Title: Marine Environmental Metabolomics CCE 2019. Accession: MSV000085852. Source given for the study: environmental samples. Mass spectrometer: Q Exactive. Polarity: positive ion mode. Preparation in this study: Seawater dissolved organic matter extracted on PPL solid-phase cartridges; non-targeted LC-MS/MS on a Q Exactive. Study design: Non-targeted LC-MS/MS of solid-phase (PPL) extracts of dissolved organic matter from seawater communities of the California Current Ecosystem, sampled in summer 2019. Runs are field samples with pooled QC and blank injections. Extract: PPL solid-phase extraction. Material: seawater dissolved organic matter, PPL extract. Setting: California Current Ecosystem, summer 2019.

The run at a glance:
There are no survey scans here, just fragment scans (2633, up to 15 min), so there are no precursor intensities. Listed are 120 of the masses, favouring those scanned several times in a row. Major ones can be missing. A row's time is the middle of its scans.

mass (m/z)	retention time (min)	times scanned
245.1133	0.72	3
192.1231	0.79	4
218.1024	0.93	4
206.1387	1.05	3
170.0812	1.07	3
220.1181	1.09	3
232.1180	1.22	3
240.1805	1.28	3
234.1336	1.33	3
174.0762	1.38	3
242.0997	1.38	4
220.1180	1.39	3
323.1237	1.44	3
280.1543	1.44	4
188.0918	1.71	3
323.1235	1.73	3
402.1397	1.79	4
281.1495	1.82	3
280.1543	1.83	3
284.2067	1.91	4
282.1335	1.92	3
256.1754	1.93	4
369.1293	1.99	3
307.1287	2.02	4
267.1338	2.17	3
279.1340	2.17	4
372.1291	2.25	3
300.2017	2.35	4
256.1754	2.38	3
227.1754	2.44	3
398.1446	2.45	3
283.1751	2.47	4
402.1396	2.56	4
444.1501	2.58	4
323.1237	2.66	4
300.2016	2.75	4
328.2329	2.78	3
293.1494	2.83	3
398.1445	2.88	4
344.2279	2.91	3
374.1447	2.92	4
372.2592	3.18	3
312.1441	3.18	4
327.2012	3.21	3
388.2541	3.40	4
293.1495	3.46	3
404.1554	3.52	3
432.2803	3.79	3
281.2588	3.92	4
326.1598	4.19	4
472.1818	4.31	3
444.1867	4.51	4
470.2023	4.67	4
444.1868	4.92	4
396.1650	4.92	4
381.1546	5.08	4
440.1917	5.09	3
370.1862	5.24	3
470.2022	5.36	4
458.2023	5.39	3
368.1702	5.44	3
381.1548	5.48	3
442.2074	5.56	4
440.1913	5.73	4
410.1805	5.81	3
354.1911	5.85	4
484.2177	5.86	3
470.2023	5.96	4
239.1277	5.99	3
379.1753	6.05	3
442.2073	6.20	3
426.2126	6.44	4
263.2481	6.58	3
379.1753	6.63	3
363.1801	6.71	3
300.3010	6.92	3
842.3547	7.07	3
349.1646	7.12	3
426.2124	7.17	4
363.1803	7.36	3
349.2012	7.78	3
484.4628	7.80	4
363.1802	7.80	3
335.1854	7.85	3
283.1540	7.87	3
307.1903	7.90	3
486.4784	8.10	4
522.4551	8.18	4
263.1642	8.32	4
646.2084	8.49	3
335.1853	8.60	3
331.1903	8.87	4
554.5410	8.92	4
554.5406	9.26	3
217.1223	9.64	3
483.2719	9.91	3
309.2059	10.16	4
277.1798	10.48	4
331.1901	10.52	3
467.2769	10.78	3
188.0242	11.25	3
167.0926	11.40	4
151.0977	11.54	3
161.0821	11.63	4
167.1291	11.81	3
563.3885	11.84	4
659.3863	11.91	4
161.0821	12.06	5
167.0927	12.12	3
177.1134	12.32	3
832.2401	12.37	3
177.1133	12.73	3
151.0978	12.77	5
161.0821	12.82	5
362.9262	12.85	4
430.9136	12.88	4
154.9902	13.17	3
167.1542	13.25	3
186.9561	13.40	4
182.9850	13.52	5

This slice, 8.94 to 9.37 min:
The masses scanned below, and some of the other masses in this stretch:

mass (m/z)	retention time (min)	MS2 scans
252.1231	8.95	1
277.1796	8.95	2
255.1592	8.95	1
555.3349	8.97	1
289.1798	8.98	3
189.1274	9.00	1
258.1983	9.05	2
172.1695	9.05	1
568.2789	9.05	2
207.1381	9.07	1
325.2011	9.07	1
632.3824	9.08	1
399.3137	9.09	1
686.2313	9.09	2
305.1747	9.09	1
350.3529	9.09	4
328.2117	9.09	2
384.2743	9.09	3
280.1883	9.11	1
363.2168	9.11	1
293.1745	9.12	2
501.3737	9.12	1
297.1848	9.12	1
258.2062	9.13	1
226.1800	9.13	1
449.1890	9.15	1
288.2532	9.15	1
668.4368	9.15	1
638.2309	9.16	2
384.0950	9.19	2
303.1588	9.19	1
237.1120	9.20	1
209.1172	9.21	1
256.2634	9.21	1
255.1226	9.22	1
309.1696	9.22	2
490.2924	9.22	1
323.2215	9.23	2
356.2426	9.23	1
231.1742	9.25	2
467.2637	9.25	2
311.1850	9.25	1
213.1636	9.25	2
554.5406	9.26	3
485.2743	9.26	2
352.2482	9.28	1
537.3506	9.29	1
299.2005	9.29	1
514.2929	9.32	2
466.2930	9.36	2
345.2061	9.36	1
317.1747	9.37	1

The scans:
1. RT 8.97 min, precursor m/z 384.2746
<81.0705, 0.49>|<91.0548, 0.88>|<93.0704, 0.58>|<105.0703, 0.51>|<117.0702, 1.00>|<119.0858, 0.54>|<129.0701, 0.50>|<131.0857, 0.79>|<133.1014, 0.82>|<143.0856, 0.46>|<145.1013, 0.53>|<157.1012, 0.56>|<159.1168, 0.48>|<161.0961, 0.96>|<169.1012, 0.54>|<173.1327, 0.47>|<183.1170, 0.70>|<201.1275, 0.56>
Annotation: Likely formula C21H34O5 ([M+NH4]+, ion C21H38NO5+). Estimated probability 0.98.
Peak assignments: 81.0705: C6H9+; 91.0548: C7H7+; 93.0704: C7H9+; 105.0703: C8H9+; 117.0702: C9H9+; 119.0858: C9H11+; 129.0701: C10H9+; 131.0857: C10H11+; 143.0856: C11H11+; 145.1013: C11H13+; 157.1012: C12H13+; 159.1168: C12H15+; 161.0961: C11H13O+; 169.1012: C13H13+; 173.1327: C13H17+; 183.1170: C14H15+; 201.1275: C14H17O+

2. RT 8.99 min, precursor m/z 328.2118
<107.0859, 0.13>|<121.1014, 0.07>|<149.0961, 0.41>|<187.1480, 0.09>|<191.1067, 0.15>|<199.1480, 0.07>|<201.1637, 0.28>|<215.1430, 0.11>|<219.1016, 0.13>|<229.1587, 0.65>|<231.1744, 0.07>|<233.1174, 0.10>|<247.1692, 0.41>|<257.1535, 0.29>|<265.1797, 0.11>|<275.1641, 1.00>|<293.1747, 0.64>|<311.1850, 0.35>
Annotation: Likely formula C17H26O5 ([M+NH4]+, ion C17H30NO5+). Estimated probability 1.00.
Peak assignments: 107.0859: C8H11+; 121.1014: C9H13+; 149.0961: C10H13O+; 187.1480: C14H19+; 199.1480: C15H19+; 201.1637: C15H21+; 215.1430: C15H19O+; 229.1587: C16H21O+; 231.1744: C16H23O+; 233.1174: C14H17O3+; 247.1692: C16H23O2+; 257.1535: C17H21O2+; 265.1797: C16H25O3+; 275.1641: C17H23O3+; 293.1747: C17H25O4+

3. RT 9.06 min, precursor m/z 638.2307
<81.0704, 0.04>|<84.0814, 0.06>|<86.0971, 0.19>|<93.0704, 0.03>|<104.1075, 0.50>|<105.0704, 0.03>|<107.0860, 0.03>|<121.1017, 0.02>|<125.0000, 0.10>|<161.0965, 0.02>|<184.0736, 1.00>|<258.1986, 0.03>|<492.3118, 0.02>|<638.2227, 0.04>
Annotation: By mass alone: 104.1075 C5H14NO+, 86.0971 C5H12N+, 84.0814 C5H10N+. Possible markers: 104.1075 (choline). Ranked ion formulas (unconfirmed): C37H37NO7P+ 0.08.

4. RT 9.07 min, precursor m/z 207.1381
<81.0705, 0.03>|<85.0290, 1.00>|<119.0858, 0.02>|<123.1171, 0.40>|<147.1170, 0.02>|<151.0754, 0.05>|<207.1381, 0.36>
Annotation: Ion formula C13H19O2+; adduct and structure open. Estimated probability 1.00.
Peak assignments: 85.0290: C4H5O2+; 123.1171: C9H15+; 151.0754: C9H11O2+; 207.1381: C13H19O2+ precursor

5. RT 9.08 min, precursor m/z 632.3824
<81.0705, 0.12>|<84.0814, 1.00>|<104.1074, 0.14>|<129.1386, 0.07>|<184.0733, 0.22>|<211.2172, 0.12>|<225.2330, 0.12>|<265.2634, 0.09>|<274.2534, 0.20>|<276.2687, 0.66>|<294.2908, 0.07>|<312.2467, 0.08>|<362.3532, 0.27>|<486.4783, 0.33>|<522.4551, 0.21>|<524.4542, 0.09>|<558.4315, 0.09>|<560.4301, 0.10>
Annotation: By mass alone: 129.1386 C7H17N2+, 104.1074 C5H14NO+, 84.0814 C5H10N+, 81.0705 C6H9+. Possible markers: 84.0814 (lysine or pipecolate immonium).

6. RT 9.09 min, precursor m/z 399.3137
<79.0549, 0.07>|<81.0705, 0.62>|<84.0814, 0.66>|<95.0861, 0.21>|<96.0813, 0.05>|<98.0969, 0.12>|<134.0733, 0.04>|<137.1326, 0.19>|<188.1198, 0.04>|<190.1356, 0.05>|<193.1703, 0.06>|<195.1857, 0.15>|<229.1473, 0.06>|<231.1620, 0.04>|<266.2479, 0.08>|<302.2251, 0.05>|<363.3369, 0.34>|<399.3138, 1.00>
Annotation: Mass differences fit HCl to 363.3369. By mass alone: 137.1326 C10H17+, 98.0969 C6H12N+, 96.0813 C6H10N+, 95.0861 C7H11+, 84.0814 C5H10N+, 81.0705 C6H9+, 79.0549 C6H7+. Possible markers: 84.0814 (lysine or pipecolate immonium).

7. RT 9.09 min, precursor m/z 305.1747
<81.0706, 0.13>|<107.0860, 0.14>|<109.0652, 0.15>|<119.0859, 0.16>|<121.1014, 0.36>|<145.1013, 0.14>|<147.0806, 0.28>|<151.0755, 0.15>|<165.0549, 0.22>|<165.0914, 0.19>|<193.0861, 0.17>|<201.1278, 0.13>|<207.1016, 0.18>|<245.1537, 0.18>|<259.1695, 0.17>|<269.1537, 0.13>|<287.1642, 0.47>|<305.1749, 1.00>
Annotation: Ion formula C18H25O4+; adduct and structure open. Estimated probability 1.00.
Peak assignments: 81.0706: C6H9+; 107.0860: C8H11+; 109.0652: C7H9O+; 119.0859: C9H11+; 121.1014: C9H13+; 145.1013: C11H13+; 147.0806: C10H11O+; 151.0755: C9H11O2+; 165.0549: C9H9O3+; 165.0914: C10H13O2+; 193.0861: C11H13O3+; 201.1278: C14H17O+; 207.1016: C12H15O3+; 245.1537: C16H21O2+; 259.1695: C17H23O2+; 269.1537: C18H21O2+; 287.1642: C18H23O3+; 305.1749: C18H25O4+ precursor

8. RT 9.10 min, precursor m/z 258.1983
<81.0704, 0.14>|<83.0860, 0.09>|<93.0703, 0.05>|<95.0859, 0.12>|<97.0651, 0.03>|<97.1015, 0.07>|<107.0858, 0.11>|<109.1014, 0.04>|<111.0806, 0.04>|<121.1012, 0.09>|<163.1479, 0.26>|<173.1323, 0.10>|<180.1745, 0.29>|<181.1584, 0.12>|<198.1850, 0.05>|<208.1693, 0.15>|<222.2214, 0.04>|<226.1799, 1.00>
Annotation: By mass alone: 121.1012 C9H13+, 107.0858 C8H11+, 97.1015 C7H13+, 95.0859 C7H11+, 93.0703 C7H9+, 83.0860 C6H11+, 81.0704 C6H9+.

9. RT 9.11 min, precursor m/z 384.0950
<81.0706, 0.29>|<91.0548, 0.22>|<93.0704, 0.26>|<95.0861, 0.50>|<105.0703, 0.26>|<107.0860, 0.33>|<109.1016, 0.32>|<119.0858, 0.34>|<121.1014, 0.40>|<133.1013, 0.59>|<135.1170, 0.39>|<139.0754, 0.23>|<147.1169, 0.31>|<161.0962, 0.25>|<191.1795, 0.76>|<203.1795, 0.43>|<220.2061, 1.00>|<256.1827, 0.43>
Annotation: By mass alone: 161.0962 C11H13O+, 147.1169 C11H15+, 135.1170 C10H15+, 121.1014 C9H13+, 119.0858 C9H11+, 109.1016 C8H13+, 107.0860 C8H11+, 105.0703 C8H9+, 95.0861 C7H11+, 93.0704 C7H9+, 91.0548 C7H7+, 81.0706 C6H9+. Possible markers: 91.0548 (benzyl or tropylium).

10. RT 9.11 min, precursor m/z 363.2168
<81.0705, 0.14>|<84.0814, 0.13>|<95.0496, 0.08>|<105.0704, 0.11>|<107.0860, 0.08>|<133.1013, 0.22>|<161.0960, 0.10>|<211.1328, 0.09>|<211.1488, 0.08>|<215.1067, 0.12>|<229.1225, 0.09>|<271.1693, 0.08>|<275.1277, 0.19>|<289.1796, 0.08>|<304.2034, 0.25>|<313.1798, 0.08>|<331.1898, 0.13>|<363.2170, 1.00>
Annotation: By mass alone: 107.0860 C8H11+, 105.0704 C8H9+, 95.0496 C6H7O+, 84.0814 C5H10N+, 81.0705 C6H9+. Possible markers: 84.0814 (lysine or pipecolate immonium).

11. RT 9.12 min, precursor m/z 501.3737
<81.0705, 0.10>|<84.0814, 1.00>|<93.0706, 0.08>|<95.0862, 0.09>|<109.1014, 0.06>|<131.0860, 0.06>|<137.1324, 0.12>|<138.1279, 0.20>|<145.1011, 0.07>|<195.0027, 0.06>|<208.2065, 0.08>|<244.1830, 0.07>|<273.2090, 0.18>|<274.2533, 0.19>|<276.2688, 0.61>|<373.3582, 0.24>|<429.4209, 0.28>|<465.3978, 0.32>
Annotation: Mass differences fit HCl to 465.3978. By mass alone: 138.1279 C9H16N+, 137.1324 C10H17+, 131.0860 C10H11+, 109.1014 C8H13+, 95.0862 C7H11+, 93.0706 C7H9+, 84.0814 C5H10N+, 81.0705 C6H9+. Possible markers: 84.0814 (lysine or pipecolate immonium).

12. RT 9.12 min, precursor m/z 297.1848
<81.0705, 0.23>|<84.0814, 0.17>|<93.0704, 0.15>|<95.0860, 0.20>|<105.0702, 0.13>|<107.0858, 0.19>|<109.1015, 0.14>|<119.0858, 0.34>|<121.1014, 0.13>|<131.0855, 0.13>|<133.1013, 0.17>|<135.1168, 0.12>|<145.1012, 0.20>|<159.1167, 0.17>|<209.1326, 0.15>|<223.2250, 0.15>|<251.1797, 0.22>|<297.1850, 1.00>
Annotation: Mass differences fit CH2O2 to 251.1797. By mass alone: 145.1012 C11H13+, 135.1168 C10H15+, 131.0855 C10H11+, 121.1014 C9H13+, 119.0858 C9H11+, 109.1015 C8H13+, 107.0858 C8H11+, 105.0702 C8H9+, 95.0860 C7H11+, 93.0704 C7H9+, 84.0814 C5H10N+, 81.0705 C6H9+. Possible markers: 84.0814 (lysine or pipecolate immonium).

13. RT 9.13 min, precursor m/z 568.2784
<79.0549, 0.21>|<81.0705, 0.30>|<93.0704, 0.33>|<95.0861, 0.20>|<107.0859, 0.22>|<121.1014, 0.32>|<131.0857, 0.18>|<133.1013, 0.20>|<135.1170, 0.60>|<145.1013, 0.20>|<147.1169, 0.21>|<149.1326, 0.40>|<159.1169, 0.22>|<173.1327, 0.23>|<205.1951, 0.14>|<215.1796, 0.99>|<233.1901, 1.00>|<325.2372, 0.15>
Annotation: Tentatively the lipid SQMG 16:3 (C25H42O11S, [M+NH4]+). Estimated probability 0.73.
Peak assignments: 79.0549: C6H7+; 81.0705: C6H9+; 93.0704: C7H9+; 95.0861: C7H11+; 107.0859: C8H11+; 121.1014: C9H13+; 131.0857: C10H11+; 135.1170: C10H15+; 145.1013: C11H13+; 147.1169: C11H15+; 149.1326: C11H17+; 159.1169: C12H15+; 173.1327: C13H17+; 205.1951: C15H25+; 215.1796: C16H23+; 233.1901: C16H25O+

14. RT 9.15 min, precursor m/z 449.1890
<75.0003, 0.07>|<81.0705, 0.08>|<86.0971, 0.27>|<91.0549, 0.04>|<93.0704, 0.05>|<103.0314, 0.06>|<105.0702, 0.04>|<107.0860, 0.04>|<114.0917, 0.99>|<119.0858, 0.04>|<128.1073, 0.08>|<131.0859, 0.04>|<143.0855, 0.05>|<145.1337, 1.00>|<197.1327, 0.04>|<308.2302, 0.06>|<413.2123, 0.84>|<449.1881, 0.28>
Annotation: By mass alone: 145.1337 C7H17N2O+, 128.1073 C7H14NO+, 114.0917 C6H12NO+, 86.0971 C5H12N+, 81.0705 C6H9+. Possible markers: 86.0971 (leucine or isoleucine immonium).

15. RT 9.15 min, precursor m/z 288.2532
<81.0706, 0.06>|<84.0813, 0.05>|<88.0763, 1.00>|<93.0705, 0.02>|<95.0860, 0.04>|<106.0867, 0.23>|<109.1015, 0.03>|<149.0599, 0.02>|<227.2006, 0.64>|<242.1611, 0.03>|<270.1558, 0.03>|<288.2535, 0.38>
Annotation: [M+H]+ of C16H33NO3; a weak lead is Lauryl diethanolamide, CCCCCCCCCCCC(=O)N(CCO)CCO or something close to it. Estimated probability 0.54.
Peak assignments: 81.0706: C6H9+; 84.0813: C5H10N+; 88.0763: C4H10NO+; 95.0860: C7H11+; 106.0867: C4H12NO2+; 227.2006: C14H27O2+; 288.2535: C16H34NO3+ precursor
Structure candidates for C16H33NO3 [M+H]+, most likely first: Lauryl diethanolamide, CCCCCCCCCCCC(=O)N(CCO)CCO: 32%; other: 68%

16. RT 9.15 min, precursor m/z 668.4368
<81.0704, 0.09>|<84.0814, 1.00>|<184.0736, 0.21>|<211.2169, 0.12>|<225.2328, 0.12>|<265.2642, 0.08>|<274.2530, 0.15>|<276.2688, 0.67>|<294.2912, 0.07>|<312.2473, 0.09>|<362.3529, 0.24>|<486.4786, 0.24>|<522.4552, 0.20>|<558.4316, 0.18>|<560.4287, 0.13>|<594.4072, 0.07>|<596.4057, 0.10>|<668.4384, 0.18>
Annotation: Ion formula probably C36H62NO10+. This scan alone may not settle the call. Estimated probability 0.79.
Peak assignments: 81.0704: C6H9+; 84.0814: C5H10N+; 274.2530: C19H32N+; 276.2688: C19H34N+; 668.4384: C36H62NO10+ precursor

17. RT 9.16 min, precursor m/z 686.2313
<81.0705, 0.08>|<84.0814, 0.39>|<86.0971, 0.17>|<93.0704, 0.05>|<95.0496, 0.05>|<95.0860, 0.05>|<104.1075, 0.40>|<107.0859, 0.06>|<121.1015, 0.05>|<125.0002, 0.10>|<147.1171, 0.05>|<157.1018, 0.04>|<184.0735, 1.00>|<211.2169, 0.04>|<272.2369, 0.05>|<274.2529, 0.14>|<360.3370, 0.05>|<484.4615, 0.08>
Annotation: By mass alone: 147.1171 C11H15+, 107.0859 C8H11+, 104.1075 C5H14NO+, 95.0496 C6H7O+, 93.0704 C7H9+, 86.0971 C5H12N+, 84.0814 C5H10N+, 81.0705 C6H9+. Possible markers: 104.1075 (choline), 84.0814 (lysine or pipecolate immonium).

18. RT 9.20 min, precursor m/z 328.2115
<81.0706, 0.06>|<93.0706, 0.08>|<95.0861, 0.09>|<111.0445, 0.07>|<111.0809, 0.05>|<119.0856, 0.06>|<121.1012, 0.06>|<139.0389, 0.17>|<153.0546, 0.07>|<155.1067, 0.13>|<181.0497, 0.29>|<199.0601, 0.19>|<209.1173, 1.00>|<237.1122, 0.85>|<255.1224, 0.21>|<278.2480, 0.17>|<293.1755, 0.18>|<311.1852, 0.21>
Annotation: Likely formula C17H26O5 ([M+NH4]+, ion C17H30NO5+).

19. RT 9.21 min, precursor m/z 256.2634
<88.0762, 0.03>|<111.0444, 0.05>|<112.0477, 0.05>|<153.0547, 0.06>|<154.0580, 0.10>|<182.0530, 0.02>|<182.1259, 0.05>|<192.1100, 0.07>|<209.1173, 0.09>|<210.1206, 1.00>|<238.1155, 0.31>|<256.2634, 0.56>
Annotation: Ion formula probably C16H34NO+. Possibly formed in the source. Some main peaks are unassigned, so the spectrum may be mixed.

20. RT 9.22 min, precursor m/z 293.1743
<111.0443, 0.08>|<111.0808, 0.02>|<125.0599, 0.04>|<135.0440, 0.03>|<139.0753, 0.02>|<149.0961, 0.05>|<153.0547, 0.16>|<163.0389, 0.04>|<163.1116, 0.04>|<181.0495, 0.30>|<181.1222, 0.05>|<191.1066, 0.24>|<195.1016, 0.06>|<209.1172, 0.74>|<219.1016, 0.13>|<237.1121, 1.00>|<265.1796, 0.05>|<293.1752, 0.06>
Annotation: Likely formula C17H24O4 ([M+H]+, ion C17H25O4+). Estimated probability 0.83.
Peak assignments: 111.0443: C6H7O2+; 125.0599: C7H9O2+; 149.0961: C10H13O+; 153.0547: C8H9O3+; 163.0389: C9H7O3+; 163.1116: C11H15O+; 181.0495: C9H9O4+; 181.1222: C11H17O2+; 191.1066: C12H15O2+; 195.1016: C11H15O3+; 209.1172: C12H17O3+; 219.1016: C13H15O3+; 237.1121: C13H17O4+; 265.1796: C16H25O3+; 293.1752: C17H25O4+ precursor

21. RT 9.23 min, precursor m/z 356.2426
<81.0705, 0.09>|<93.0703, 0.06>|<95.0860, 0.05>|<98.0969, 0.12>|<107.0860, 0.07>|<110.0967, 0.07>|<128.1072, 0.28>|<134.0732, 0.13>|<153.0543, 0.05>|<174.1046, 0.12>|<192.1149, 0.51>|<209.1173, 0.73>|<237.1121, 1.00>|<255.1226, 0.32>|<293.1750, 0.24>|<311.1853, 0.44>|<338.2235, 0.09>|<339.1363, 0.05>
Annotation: Mass differences fit C2H7N to 311.1853. By mass alone: 128.1072 C7H14NO+, 110.0967 C7H12N+, 107.0860 C8H11+, 98.0969 C6H12N+, 95.0860 C7H11+, 93.0703 C7H9+, 81.0705 C6H9+. Ranked ion formulas (unconfirmed): C19H34NO5+ 0.21.

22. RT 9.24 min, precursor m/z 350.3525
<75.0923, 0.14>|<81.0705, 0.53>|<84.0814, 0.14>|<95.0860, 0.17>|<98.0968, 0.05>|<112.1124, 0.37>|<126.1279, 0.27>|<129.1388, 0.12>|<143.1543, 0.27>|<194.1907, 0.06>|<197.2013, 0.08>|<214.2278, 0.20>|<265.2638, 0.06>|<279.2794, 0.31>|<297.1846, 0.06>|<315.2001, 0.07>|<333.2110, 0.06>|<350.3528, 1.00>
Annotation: [M+H]+ of C22H43N3; a weak lead is CC(C)=CCCC(C)=CCCC(C)=CCNCCCNCCCCN or something close to it. Estimated probability 0.52.
Peak assignments: 75.0923: C3H11N2+; 81.0705: C6H9+; 84.0814: C5H10N+; 95.0860: C7H11+; 98.0968: C6H12N+; 112.1124: C7H14N+; 126.1279: C8H16N+; 129.1388: C7H17N2+; 143.1543: C8H19N2+; 194.1907: C13H24N+; 197.2013: C12H25N2+; 214.2278: C12H28N3+; 265.2638: C17H33N2+; 279.2794: C18H35N2+; 350.3528: C22H44N3+ precursor

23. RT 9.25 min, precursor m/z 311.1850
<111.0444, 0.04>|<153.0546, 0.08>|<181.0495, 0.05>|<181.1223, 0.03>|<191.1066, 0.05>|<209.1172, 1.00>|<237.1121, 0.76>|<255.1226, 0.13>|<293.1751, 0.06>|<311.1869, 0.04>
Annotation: Ion formula probably C17H27O5+. Estimated probability 0.83.
Peak assignments: 111.0444: C6H7O2+; 153.0546: C8H9O3+; 181.0495: C9H9O4+; 191.1066: C12H15O2+; 209.1172: C12H17O3+; 237.1121: C13H17O4+; 255.1226: C13H19O5+; 293.1751: C17H25O4+; 311.1869: C17H27O5+ precursor

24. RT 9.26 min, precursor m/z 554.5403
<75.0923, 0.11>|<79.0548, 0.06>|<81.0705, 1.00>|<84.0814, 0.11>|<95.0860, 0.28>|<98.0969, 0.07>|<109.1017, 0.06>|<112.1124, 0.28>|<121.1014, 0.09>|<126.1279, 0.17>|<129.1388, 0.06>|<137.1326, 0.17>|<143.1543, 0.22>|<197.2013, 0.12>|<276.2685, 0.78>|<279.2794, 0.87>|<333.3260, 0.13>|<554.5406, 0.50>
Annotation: Ion formula probably C37H68N3+. Estimated probability 0.57.
Peak assignments: 75.0923: C3H11N2+; 79.0548: C6H7+; 81.0705: C6H9+; 84.0814: C5H10N+; 95.0860: C7H11+; 98.0969: C6H12N+; 109.1017: C8H13+; 112.1124: C7H14N+; 121.1014: C9H13+; 126.1279: C8H16N+; 129.1388: C7H17N2+; 137.1326: C10H17+; 143.1543: C8H19N2+; 197.2013: C12H25N2+; 276.2685: C19H34N+; 279.2794: C18H35N2+; 554.5406: C37H68N3+ precursor

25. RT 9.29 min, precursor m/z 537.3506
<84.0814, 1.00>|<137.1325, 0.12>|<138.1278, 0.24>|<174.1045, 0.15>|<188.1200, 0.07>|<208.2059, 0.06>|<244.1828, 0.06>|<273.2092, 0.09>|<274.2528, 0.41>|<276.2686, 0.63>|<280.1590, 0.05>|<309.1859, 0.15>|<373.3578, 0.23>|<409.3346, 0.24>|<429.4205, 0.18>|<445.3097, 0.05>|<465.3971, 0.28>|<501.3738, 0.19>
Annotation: By mass alone: 138.1278 C9H16N+, 137.1325 C10H17+, 84.0814 C5H10N+. Possible markers: 84.0814 (lysine or pipecolate immonium).

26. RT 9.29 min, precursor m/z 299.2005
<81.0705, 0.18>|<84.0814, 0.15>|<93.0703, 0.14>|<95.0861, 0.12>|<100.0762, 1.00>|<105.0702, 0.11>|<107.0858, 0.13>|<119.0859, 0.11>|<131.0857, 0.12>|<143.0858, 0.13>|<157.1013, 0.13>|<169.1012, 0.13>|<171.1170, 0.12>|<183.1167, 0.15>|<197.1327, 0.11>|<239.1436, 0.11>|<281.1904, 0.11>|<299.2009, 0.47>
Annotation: Mass differences fit H2O to 281.1904. By mass alone: 171.1170 C13H15+, 157.1013 C12H13+, 143.0858 C11H11+, 131.0857 C10H11+, 119.0859 C9H11+, 107.0858 C8H11+, 105.0702 C8H9+, 95.0861 C7H11+, 93.0703 C7H9+, 84.0814 C5H10N+, 81.0705 C6H9+.

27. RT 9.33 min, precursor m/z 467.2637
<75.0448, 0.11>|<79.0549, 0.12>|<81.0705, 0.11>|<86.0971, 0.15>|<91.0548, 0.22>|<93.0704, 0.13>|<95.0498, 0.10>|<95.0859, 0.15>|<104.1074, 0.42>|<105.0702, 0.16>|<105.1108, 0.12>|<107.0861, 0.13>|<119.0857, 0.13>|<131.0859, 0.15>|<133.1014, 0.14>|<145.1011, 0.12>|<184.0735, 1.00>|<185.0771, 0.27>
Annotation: By mass alone: 131.0859 C10H11+, 119.0857 C9H11+, 107.0861 C8H11+, 105.0702 C8H9+, 104.1074 C5H14NO+, 95.0859 C7H11+, 95.0498 C6H7O+, 93.0704 C7H9+, 91.0548 C7H7+, 86.0971 C5H12N+, 81.0705 C6H9+, 79.0549 C6H7+, 75.0448 C3H7O2+. Possible markers: 104.1074 (choline), 91.0548 (benzyl or tropylium).

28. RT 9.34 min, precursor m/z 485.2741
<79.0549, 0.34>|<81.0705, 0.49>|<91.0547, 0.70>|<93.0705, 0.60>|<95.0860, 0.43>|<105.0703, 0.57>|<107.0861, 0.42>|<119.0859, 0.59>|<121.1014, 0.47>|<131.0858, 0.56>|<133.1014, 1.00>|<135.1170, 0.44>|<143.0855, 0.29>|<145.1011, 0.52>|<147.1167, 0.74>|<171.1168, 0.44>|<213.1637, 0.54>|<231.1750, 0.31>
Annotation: By mass alone: 145.1011 C11H13+, 143.0855 C11H11+, 135.1170 C10H15+, 131.0858 C10H11+, 121.1014 C9H13+, 119.0859 C9H11+, 107.0861 C8H11+, 105.0703 C8H9+, 95.0860 C7H11+, 93.0705 C7H9+, 91.0547 C7H7+, 81.0705 C6H9+, 79.0549 C6H7+. Possible markers: 91.0547 (benzyl or tropylium).

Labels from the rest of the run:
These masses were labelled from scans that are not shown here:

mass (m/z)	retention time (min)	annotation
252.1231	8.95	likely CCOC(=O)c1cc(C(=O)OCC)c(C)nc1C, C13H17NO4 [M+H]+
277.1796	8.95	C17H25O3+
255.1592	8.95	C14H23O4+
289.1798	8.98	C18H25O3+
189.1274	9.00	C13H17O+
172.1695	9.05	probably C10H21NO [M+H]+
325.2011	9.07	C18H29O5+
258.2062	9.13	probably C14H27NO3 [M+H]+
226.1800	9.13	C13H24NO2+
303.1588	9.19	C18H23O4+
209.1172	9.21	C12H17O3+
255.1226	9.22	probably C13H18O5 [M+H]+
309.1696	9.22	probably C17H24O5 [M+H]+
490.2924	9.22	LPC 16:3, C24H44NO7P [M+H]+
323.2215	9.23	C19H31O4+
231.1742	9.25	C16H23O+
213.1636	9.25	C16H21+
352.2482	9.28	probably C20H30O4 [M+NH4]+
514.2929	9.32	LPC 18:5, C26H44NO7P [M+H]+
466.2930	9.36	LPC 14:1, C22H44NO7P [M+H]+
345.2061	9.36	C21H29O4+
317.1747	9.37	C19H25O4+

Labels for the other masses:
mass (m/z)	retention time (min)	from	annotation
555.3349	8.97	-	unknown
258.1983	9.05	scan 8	unknown
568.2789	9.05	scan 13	tentatively SQMG 16:3, C25H42O11S [M+NH4]+
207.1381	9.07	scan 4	C13H19O2+
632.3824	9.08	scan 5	unknown
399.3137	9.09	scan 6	unknown
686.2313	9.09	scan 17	unknown
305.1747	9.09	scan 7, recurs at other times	C18H25O4+ (perhaps background, or a peak's tail)
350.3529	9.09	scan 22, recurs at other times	tentatively CC(C)=CCCC(C)=CCCC(C)=CCNCCCNCCCCN or an isomer, C22H43N3 [M+H]+ (perhaps background, or a peak's tail)
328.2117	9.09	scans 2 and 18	probably C17H26O5 [M+NH4]+
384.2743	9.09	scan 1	probably C21H34O5 [M+NH4]+
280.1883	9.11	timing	probably [M+Na]+ of the molecule that gives 258.2062 (C14H27NO3)
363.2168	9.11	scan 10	unknown
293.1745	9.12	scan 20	probably C17H24O4 [M+H]+
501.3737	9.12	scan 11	unknown
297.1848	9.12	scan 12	unknown
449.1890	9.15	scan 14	unknown
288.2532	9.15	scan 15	tentatively Lauryl diethanolamide or an isomer, C16H33NO3 [M+H]+, usually a lab contaminant
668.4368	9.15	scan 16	tentatively C36H62NO10+
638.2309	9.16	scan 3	unknown
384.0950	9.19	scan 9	unknown
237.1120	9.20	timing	probably [M+H-H2O]+ of the molecule that gives 255.1226 (C13H18O5)
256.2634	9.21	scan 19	tentatively C16H34NO+ (the spectrum may be mixed)
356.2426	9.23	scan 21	unknown
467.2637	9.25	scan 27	unknown
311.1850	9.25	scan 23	tentatively C17H27O5+
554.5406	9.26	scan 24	tentatively C37H68N3+
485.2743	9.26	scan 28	unknown
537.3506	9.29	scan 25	unknown
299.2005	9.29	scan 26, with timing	probably [M+H-2H2O]+ of the molecule that gives 352.2482 (C20H30O4)

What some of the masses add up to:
- At 9.13 min, 2 masses probably come from one molecule, C14H27NO3: 258.2062 [M+H]+ and 280.1883 [M+Na]+.
- At 9.22 min, 2 masses probably come from one molecule, C13H18O5: 255.1226 [M+H]+ and 237.1120 [M+H-H2O]+.
- At 9.28 min, 2 masses probably come from one molecule, C20H30O4: 352.2482 [M+NH4]+ and 299.2005 [M+H-2H2O]+.